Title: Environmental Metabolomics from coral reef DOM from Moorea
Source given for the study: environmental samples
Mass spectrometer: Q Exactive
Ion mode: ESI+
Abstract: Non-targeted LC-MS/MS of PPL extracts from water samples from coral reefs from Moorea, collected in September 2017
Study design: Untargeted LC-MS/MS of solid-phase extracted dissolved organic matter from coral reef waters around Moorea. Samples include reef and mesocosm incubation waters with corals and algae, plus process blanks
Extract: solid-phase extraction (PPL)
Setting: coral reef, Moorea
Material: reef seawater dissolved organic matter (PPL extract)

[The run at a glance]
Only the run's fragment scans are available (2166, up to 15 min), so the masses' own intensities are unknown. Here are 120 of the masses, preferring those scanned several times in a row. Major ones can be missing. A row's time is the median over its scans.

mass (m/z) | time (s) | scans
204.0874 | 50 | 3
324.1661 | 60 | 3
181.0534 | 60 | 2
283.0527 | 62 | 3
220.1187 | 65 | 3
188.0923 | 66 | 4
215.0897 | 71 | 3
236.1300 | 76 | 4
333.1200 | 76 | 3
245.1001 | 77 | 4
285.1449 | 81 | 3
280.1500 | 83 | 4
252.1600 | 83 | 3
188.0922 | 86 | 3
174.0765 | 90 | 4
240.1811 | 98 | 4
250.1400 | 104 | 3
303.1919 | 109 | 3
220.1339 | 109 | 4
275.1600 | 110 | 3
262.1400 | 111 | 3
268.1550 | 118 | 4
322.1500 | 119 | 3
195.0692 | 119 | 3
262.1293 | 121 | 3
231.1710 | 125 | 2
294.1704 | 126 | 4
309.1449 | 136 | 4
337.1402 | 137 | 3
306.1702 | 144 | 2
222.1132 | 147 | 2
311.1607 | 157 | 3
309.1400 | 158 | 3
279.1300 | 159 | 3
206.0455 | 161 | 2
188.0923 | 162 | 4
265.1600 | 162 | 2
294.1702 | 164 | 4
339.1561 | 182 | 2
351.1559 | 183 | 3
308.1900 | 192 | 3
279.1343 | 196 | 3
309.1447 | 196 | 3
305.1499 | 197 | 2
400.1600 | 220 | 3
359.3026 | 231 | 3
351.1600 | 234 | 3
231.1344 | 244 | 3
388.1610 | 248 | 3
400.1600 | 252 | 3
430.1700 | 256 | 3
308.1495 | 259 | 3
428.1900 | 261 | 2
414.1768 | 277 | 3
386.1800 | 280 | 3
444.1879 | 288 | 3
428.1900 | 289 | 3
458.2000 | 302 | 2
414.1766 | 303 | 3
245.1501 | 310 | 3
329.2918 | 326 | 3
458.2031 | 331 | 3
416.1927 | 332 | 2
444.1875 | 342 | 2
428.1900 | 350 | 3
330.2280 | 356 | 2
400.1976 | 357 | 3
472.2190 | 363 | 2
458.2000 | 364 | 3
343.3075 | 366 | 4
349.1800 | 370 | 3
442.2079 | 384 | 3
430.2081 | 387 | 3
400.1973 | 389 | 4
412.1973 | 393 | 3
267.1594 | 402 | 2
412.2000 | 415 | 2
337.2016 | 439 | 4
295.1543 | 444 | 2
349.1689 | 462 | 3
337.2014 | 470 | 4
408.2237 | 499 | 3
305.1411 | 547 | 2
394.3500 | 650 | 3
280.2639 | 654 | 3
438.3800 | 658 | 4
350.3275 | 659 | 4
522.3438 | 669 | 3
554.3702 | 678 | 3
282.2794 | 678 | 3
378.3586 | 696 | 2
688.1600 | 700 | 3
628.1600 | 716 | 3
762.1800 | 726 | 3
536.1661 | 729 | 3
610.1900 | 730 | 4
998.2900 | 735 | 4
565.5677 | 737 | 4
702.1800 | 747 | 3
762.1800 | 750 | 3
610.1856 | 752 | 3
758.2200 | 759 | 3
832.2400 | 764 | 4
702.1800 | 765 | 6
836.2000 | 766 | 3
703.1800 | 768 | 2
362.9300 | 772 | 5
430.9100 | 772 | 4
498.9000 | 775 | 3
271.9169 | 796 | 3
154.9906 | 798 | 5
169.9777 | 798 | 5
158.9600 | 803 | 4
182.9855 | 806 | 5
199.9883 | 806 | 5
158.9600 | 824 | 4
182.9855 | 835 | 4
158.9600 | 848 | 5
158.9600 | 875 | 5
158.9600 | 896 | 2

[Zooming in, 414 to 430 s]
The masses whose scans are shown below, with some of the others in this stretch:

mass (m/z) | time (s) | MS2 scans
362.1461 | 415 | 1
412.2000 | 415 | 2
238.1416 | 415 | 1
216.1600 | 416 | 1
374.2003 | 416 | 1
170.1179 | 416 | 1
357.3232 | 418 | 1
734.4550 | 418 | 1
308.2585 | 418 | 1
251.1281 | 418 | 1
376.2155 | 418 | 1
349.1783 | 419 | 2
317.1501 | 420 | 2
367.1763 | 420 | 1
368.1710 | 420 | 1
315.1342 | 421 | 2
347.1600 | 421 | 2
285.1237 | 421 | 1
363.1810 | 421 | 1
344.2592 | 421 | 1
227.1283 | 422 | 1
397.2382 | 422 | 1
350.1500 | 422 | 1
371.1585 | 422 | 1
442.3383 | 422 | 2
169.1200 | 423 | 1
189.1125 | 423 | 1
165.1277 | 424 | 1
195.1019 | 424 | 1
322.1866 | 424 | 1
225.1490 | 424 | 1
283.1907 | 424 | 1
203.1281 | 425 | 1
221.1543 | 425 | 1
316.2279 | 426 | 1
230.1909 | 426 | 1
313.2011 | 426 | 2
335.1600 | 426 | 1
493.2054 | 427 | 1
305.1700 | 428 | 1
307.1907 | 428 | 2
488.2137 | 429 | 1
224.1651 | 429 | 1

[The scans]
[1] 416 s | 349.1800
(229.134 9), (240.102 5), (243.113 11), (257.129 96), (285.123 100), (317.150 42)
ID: Likely metal adduct ion. Confidence 0.55.

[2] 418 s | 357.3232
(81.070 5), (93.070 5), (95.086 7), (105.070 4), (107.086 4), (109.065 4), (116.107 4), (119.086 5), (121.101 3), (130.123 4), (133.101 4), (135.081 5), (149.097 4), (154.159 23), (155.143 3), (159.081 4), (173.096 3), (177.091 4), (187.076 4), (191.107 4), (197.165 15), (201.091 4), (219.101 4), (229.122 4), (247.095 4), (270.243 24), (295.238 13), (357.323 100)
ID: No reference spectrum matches. Candidate ion formulas, none certain: C19H41N4O2+ 0.24. By mass alone: 155.143 C10H19O+, 154.159 C10H20N+, 149.097 C10H13O+, 135.081 C9H11O+, 133.101 C10H13+, 130.123 C7H16NO+, 121.101 C9H13+, 119.086 C9H11+, 116.107 C6H14NO+, 109.065 C7H9O+, 107.086 C8H11+, 105.070 C8H9+, 95.086 C7H11+, 93.070 C7H9+, 81.070 C6H9+.

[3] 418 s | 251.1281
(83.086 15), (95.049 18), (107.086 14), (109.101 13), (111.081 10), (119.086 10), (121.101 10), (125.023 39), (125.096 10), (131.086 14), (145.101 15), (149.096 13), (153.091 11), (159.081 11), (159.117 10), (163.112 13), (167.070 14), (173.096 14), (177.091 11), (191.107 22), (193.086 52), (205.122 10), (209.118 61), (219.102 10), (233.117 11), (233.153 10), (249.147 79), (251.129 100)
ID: The ion is C14H19O4+. Confidence 1.00.
Peak assignments: m/z 251.129 C14H19O4+ precursor | m/z 233.117 C14H17O3+ | m/z 219.102 C13H15O3+ | m/z 209.118 C12H17O3+ | m/z 205.122 C13H17O2+ | m/z 193.086 C11H13O3+ | m/z 191.107 C12H15O2+ | m/z 177.091 C11H13O2+ | m/z 173.096 C12H13O+ | m/z 167.070 C9H11O3+ | m/z 163.112 C11H15O+ | m/z 159.117 C12H15+ | m/z 159.081 C11H11O+ | m/z 153.091 C9H13O2+ | m/z 149.096 C10H13O+ | m/z 145.101 C11H13+ | m/z 131.086 C10H11+ | m/z 125.096 C8H13O+ | m/z 125.023 C6H5O3+ | m/z 121.101 C9H13+ | m/z 119.086 C9H11+ | m/z 111.081 C7H11O+ | m/z 109.101 C8H13+ | m/z 107.086 C8H11+ | m/z 95.049 C6H7O+ | m/z 83.086 C6H11+

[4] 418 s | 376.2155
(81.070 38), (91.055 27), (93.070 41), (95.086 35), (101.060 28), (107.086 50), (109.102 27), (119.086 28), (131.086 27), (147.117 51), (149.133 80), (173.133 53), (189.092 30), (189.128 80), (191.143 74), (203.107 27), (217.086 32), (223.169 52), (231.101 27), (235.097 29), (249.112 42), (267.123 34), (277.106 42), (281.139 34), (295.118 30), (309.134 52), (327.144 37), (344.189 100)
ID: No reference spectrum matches. Candidate ion formulas, none certain: C18H34NO5S+ 0.20. Neutral losses: CH4O to 344.189. By mass alone: 173.133 C13H17+, 149.133 C11H17+, 147.117 C11H15+, 131.086 C10H11+, 119.086 C9H11+, 109.102 C8H13+, 107.086 C8H11+, 101.060 C5H9O2+, 95.086 C7H11+, 93.070 C7H9+, 91.055 C7H7+, 81.070 C6H9+. Commonly read as 91.055 (benzyl or tropylium), though other structures fit.

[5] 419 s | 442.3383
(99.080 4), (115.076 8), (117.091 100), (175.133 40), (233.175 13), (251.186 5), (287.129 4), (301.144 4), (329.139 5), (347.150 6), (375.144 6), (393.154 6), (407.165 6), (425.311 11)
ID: Likely PPG (7), CC(O)COC(C)COC(C)COC(C)COC(C)COC(C)COC(C)CO (C21H44O8, [M+NH4]+). Confidence 0.72. Class: Organooxygen compounds.
Peak assignments: m/z 425.311 C21H45O8+ | m/z 251.186 C12H27O5+ | m/z 233.175 C12H25O4+ | m/z 175.133 C9H19O3+ | m/z 117.091 C6H13O2+ | m/z 115.076 C6H11O2+ | m/z 99.080 C6H11O+
Structure candidates for C21H44O8 [M+NH4]+, most likely first: PPG (7), CC(O)COC(C)COC(C)COC(C)COC(C)COC(C)COC(C)CO, p=72% | CC(O)COCC(C)OCC(C)OCC(C)OCC(C)OCC(C)OCC(C)O, p=4% | other, p=24%

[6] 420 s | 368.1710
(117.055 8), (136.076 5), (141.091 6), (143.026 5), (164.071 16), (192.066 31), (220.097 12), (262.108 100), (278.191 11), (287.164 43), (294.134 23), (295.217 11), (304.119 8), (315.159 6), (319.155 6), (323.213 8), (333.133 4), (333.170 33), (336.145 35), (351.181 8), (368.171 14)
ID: Tentative composition C18H26NO7+. Confidence 0.52.
Peak assignments: m/z 368.171 C18H26NO7+ precursor | m/z 336.145 C17H22NO6+ | m/z 333.133 C18H21O6+ | m/z 304.119 C16H18NO5+ | m/z 294.134 C15H20NO5+ | m/z 262.108 C14H16NO4+ | m/z 220.097 C12H14NO3+ | m/z 192.066 C10H10NO3+ | m/z 164.071 C9H10NO2+ | m/z 141.091 C8H13O2+ | m/z 136.076 C8H10NO+ | m/z 117.055 C5H9O3+

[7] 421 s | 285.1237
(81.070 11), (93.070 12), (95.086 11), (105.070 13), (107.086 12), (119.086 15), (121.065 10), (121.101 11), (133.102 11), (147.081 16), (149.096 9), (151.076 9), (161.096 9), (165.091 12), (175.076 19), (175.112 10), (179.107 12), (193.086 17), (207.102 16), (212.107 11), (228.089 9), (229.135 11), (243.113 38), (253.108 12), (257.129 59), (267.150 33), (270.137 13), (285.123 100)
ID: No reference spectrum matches. No confident formula. Neutral losses: CO to 257.129, C2H2O to 243.113. By mass alone: 149.096 C10H13O+, 133.102 C10H13+, 121.101 C9H13+, 121.065 C8H9O+, 119.086 C9H11+, 107.086 C8H11+, 105.070 C8H9+, 95.086 C7H11+, 93.070 C7H9+, 81.070 C6H9+.

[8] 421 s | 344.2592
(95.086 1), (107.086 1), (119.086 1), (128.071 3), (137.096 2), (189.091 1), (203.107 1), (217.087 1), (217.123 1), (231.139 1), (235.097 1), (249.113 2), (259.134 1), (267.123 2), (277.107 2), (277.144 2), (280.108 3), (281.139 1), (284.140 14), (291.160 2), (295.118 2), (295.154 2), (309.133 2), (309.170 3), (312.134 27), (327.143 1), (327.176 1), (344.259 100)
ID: Tentative composition C22H34NO2+. A better scan would help confirm this.

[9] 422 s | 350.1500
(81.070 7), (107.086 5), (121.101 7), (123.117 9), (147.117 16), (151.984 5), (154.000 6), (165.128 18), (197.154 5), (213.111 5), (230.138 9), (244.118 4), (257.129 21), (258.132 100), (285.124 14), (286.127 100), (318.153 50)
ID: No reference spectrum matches. No confident formula. By mass alone: 165.128 C11H17O+, 147.117 C11H15+, 123.117 C9H15+, 121.101 C9H13+, 107.086 C8H11+, 81.070 C6H9+.

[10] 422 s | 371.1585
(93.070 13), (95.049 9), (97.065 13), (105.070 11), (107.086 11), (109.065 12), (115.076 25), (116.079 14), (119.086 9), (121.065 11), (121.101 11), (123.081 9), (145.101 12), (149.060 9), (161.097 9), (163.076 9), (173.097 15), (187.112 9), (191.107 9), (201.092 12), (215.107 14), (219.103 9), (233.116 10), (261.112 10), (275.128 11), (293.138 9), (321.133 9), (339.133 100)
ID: Ion C18H24N2NaO5+, likely [M+Na]+ of C18H24N2O5; structure open. This ion alone may not settle the call. Confidence 0.84.
Peak assignments: m/z 339.133 C17H20N2NaO4+ | m/z 275.128 C16H19O4+ | m/z 261.112 C15H17O4+ | m/z 219.103 C13H15O3+ | m/z 215.107 C14H15O2+ | m/z 201.092 C13H13O2+ | m/z 191.107 C12H15O2+ | m/z 187.112 C13H15O+ | m/z 173.097 C12H13O+ | m/z 163.076 C10H11O2+ | m/z 161.097 C11H13O+ | m/z 149.060 C9H9O2+ | m/z 145.101 C11H13+ | m/z 123.081 C8H11O+ | m/z 121.101 C9H13+ | m/z 121.065 C8H9O+ | m/z 119.086 C9H11+ | m/z 115.076 C6H11O2+ | m/z 109.065 C7H9O+ | m/z 107.086 C8H11+ | m/z 105.070 C8H9+ | m/z 97.065 C6H9O+ | m/z 95.049 C6H7O+ | m/z 93.070 C7H9+

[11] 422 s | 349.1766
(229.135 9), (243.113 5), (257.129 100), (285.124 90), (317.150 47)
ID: Ion C18H25N2O5+, likely [M+H]+ of C18H24N2O5; structure open. Confidence 0.90.
Peak assignments: m/z 317.150 C17H21N2O4+ | m/z 285.124 C16H17N2O3+ | m/z 257.129 C15H17N2O2+ | m/z 243.113 C14H15N2O2+

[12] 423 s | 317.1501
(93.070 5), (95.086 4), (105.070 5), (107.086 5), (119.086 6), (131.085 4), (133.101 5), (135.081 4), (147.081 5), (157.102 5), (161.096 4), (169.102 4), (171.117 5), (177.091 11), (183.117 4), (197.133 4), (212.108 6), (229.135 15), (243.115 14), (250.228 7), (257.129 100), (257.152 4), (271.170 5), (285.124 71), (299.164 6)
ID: Ion C17H21N2O4+, likely [M+H]+ of C17H20N2O4; structure open. Confidence 0.81.
Peak assignments: m/z 285.124 C16H17N2O3+ | m/z 257.129 C15H17N2O2+ | m/z 212.108 C14H14NO+ | m/z 197.133 C15H17+ | m/z 183.117 C14H15+ | m/z 177.091 C11H13O2+ | m/z 171.117 C13H15+ | m/z 169.102 C13H13+ | m/z 161.096 C11H13O+ | m/z 157.102 C12H13+ | m/z 147.081 C10H11O+ | m/z 135.081 C9H11O+ | m/z 133.101 C10H13+ | m/z 131.085 C10H11+ | m/z 119.086 C9H11+ | m/z 107.086 C8H11+ | m/z 105.070 C8H9+ | m/z 95.086 C7H11+ | m/z 93.070 C7H9+

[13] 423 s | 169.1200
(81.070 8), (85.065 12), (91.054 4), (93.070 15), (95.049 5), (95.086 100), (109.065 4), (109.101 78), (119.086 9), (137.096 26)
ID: Ion C10H17O2+, likely [M+H]+ of C10H16O2; structure open. Confidence 0.73.
Peak assignments: m/z 137.096 C9H13O+ | m/z 119.086 C9H11+ | m/z 109.101 C8H13+ | m/z 109.065 C7H9O+ | m/z 95.086 C7H11+ | m/z 95.049 C6H7O+ | m/z 93.070 C7H9+ | m/z 91.054 C7H7+ | m/z 85.065 C5H9O+ | m/z 81.070 C6H9+

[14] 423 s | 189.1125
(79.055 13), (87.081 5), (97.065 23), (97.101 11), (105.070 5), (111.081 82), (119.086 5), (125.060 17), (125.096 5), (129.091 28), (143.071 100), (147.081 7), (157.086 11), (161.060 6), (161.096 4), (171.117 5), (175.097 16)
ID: Ion C9H17O4+, likely [M+H]+ of C9H16O4; structure open. Confidence 0.98.
Peak assignments: m/z 175.097 C8H15O4+ | m/z 157.086 C8H13O3+ | m/z 143.071 C7H11O3+ | m/z 129.091 C7H13O2+ | m/z 125.096 C8H13O+ | m/z 125.060 C7H9O2+ | m/z 111.081 C7H11O+ | m/z 105.070 C8H9+ | m/z 97.101 C7H13+ | m/z 97.065 C6H9O+ | m/z 87.081 C5H11O+ | m/z 79.055 C6H7+

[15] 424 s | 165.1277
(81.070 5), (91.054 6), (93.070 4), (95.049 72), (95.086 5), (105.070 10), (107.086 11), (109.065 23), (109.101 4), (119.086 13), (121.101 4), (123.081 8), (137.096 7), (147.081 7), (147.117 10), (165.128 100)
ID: Level 3: related to the [M+H]+ ion of Cashmeran, CC1C(C)(C)C2=C(C(=O)CCC2)C1(C)C, with -C3H6 (-42.0470 Da). 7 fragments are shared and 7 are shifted. Formula C11H16O, [M+H]+. The formula is firmer than the structure.
Peak assignments: m/z 165.128 C11H17O+ precursor | m/z 147.117 C11H15+ | m/z 137.096 C9H13O+ | m/z 123.081 C8H11O+ | m/z 121.101 C9H13+ | m/z 119.086 C9H11+ | m/z 109.101 C8H13+ | m/z 109.065 C7H9O+ | m/z 107.086 C8H11+ | m/z 105.070 C8H9+ | m/z 95.086 C7H11+ | m/z 95.049 C6H7O+ | m/z 93.070 C7H9+ | m/z 91.054 C7H7+ | m/z 81.070 C6H9+

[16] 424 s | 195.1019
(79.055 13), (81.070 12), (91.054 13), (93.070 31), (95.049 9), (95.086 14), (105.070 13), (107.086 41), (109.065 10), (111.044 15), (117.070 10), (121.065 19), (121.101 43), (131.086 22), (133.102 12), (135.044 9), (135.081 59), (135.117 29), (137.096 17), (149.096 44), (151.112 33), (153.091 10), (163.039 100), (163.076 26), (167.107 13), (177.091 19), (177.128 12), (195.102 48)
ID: Ion C11H15O3+, likely [M+H]+ of C11H14O3; structure open. Confidence 0.90.
Peak assignments: m/z 195.102 C11H15O3+ precursor | m/z 177.091 C11H13O2+ | m/z 167.107 C10H15O2+ | m/z 163.076 C10H11O2+ | m/z 153.091 C9H13O2+ | m/z 151.112 C10H15O+ | m/z 149.096 C10H13O+ | m/z 137.096 C9H13O+ | m/z 135.081 C9H11O+ | m/z 135.044 C8H7O2+ | m/z 133.102 C10H13+ | m/z 131.086 C10H11+ | m/z 121.101 C9H13+ | m/z 121.065 C8H9O+ | m/z 117.070 C9H9+ | m/z 111.044 C6H7O2+ | m/z 109.065 C7H9O+ | m/z 107.086 C8H11+ | m/z 105.070 C8H9+ | m/z 95.086 C7H11+ | m/z 95.049 C6H7O+ | m/z 93.070 C7H9+ | m/z 91.054 C7H7+ | m/z 81.070 C6H9+ | m/z 79.055 C6H7+

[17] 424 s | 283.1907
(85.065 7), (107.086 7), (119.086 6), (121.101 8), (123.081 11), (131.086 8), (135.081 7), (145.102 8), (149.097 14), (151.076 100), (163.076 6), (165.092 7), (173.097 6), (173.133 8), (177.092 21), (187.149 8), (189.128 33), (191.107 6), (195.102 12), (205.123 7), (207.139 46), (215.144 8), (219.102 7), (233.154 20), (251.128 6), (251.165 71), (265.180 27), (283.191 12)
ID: The ion is C16H27O4+. Confidence 0.97.
Peak assignments: m/z 283.191 C16H27O4+ precursor | m/z 265.180 C16H25O3+ | m/z 251.165 C15H23O3+ | m/z 233.154 C15H21O2+ | m/z 215.144 C15H19O+ | m/z 207.139 C13H19O2+ | m/z 205.123 C13H17O2+ | m/z 195.102 C11H15O3+ | m/z 189.128 C13H17O+ | m/z 187.149 C14H19+ | m/z 173.133 C13H17+ | m/z 165.092 C10H13O2+ | m/z 151.076 C9H11O2+ | m/z 149.097 C10H13O+ | m/z 145.102 C11H13+ | m/z 135.081 C9H11O+ | m/z 131.086 C10H11+ | m/z 123.081 C8H11O+ | m/z 121.101 C9H13+ | m/z 119.086 C9H11+ | m/z 107.086 C8H11+ | m/z 85.065 C5H9O+

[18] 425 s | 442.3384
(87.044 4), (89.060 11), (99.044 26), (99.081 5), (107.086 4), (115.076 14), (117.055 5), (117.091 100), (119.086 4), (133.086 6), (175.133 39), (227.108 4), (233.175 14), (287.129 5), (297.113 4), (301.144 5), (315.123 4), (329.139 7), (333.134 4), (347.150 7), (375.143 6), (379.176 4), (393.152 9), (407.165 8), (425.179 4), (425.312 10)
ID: [M+NH4]+ of C21H44O8; best candidate, uncertain: PPG (7), CC(O)COC(C)COC(C)COC(C)COC(C)COC(C)COC(C)CO. Confidence 0.69. Class: Organooxygen compounds.
Peak assignments: m/z 425.312 C21H45O8+ | m/z 233.175 C12H25O4+ | m/z 175.133 C9H19O3+ | m/z 133.086 C6H13O3+ | m/z 119.086 C9H11+ | m/z 117.091 C6H13O2+ | m/z 117.055 C5H9O3+ | m/z 115.076 C6H11O2+ | m/z 107.086 C8H11+ | m/z 99.081 C6H11O+ | m/z 99.044 C5H7O2+ | m/z 89.060 C4H9O2+ | m/z 87.044 C4H7O2+
Structure candidates for C21H44O8 [M+NH4]+, most likely first: PPG (7), CC(O)COC(C)COC(C)COC(C)COC(C)COC(C)COC(C)CO, p=69% | CC(O)COCC(C)OCC(C)OCC(C)OCC(C)OCC(C)OCC(C)O, p=4% | other, p=27%

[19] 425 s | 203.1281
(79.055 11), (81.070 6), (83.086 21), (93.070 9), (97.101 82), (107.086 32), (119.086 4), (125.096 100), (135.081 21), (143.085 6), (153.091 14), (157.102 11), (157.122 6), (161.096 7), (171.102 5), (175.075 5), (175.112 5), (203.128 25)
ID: Tentatively COC(=O)CCCCCCCC(=O)O or a related isomer (C10H18O4, [M+H]+). Confidence 0.51.
Peak assignments: m/z 203.128 C10H19O4+ precursor | m/z 171.102 C9H15O3+ | m/z 157.122 C9H17O2+ | m/z 153.091 C9H13O2+ | m/z 135.081 C9H11O+ | m/z 125.096 C8H13O+ | m/z 119.086 C9H11+ | m/z 107.086 C8H11+ | m/z 97.101 C7H13+ | m/z 93.070 C7H9+ | m/z 83.086 C6H11+ | m/z 81.070 C6H9+ | m/z 79.055 C6H7+
Structure candidates for C10H18O4 [M+H]+, most likely first: COC(=O)CCCCCCCC(=O)O, p=39% | Sebacic acid, O=C(O)CCCCCCCCC(=O)O, p=9% | other, p=52%

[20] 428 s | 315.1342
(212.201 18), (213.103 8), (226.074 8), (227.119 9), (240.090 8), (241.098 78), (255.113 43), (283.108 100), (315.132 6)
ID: Ion C17H19N2O4+, likely [M+H]+ of C17H18N2O4; structure open. Confidence 0.81.
Peak assignments: m/z 315.132 C17H19N2O4+ precursor | m/z 283.108 C16H15N2O3+ | m/z 255.113 C15H15N2O2+ | m/z 241.098 C14H13N2O2+ | m/z 227.119 C14H15N2O+ | m/z 213.103 C13H13N2O+

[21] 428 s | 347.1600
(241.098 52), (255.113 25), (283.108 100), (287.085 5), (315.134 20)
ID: Ion C18H23N2O5+, likely [M+H]+ of C18H22N2O5; structure open. Confidence 0.91.
Peak assignments: m/z 315.134 C17H19N2O4+ | m/z 283.108 C16H15N2O3+ | m/z 255.113 C15H15N2O2+ | m/z 241.098 C14H13N2O2+

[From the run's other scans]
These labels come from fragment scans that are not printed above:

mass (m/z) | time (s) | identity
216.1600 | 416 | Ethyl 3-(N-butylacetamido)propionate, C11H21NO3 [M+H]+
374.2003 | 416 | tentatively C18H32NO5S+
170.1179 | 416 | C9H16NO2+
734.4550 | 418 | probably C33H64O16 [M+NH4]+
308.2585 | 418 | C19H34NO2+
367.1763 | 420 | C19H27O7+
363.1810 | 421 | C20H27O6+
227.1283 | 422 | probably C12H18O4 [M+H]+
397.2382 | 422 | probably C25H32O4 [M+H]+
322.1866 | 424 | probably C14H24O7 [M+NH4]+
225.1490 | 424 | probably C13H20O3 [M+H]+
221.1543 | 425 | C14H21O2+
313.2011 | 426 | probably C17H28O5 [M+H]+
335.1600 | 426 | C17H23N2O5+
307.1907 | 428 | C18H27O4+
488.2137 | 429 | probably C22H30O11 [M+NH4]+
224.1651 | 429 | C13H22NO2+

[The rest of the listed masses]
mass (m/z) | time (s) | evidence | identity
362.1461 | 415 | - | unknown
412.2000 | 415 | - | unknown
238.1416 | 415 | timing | probably [M+Na]+ of the molecule that gives 216.1600 (Ethyl 3-(N-butylacetamido)propionate)
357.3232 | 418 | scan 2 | unknown
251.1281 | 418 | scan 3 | C14H19O4+
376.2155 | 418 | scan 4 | unknown
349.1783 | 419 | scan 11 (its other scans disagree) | probably C18H24N2O5 [M+H]+
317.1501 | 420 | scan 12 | probably C17H20N2O4 [M+H]+
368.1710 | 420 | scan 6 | tentatively C18H26NO7+
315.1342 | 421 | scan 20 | probably C17H18N2O4 [M+H]+
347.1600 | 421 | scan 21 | probably C18H22N2O5 [M+H]+
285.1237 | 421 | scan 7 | unknown
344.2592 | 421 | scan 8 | tentatively C22H34NO2+
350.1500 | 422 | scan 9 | unknown
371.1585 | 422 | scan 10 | probably C18H24N2O5 [M+Na]+
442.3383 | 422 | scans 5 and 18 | likely PPG (7), C21H44O8 [M+NH4]+, usually a lab contaminant
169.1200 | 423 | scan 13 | probably C10H16O2 [M+H]+
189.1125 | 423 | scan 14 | probably C9H16O4 [M+H]+
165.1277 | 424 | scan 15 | probably C11H16O [M+H]+
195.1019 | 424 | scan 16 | probably C11H14O3 [M+H]+
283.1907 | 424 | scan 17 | C16H27O4+
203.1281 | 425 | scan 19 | tentatively COC(=O)CCCCCCCC(=O)O or an isomer, C10H18O4 [M+H]+
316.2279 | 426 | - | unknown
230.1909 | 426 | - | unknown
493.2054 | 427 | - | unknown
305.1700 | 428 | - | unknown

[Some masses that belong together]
- At 416 s, 2 masses probably come from one molecule, Ethyl 3-(N-butylacetamido)propionate (C11H21NO3): 216.1600 [M+H]+ and 238.1416 [M+Na]+.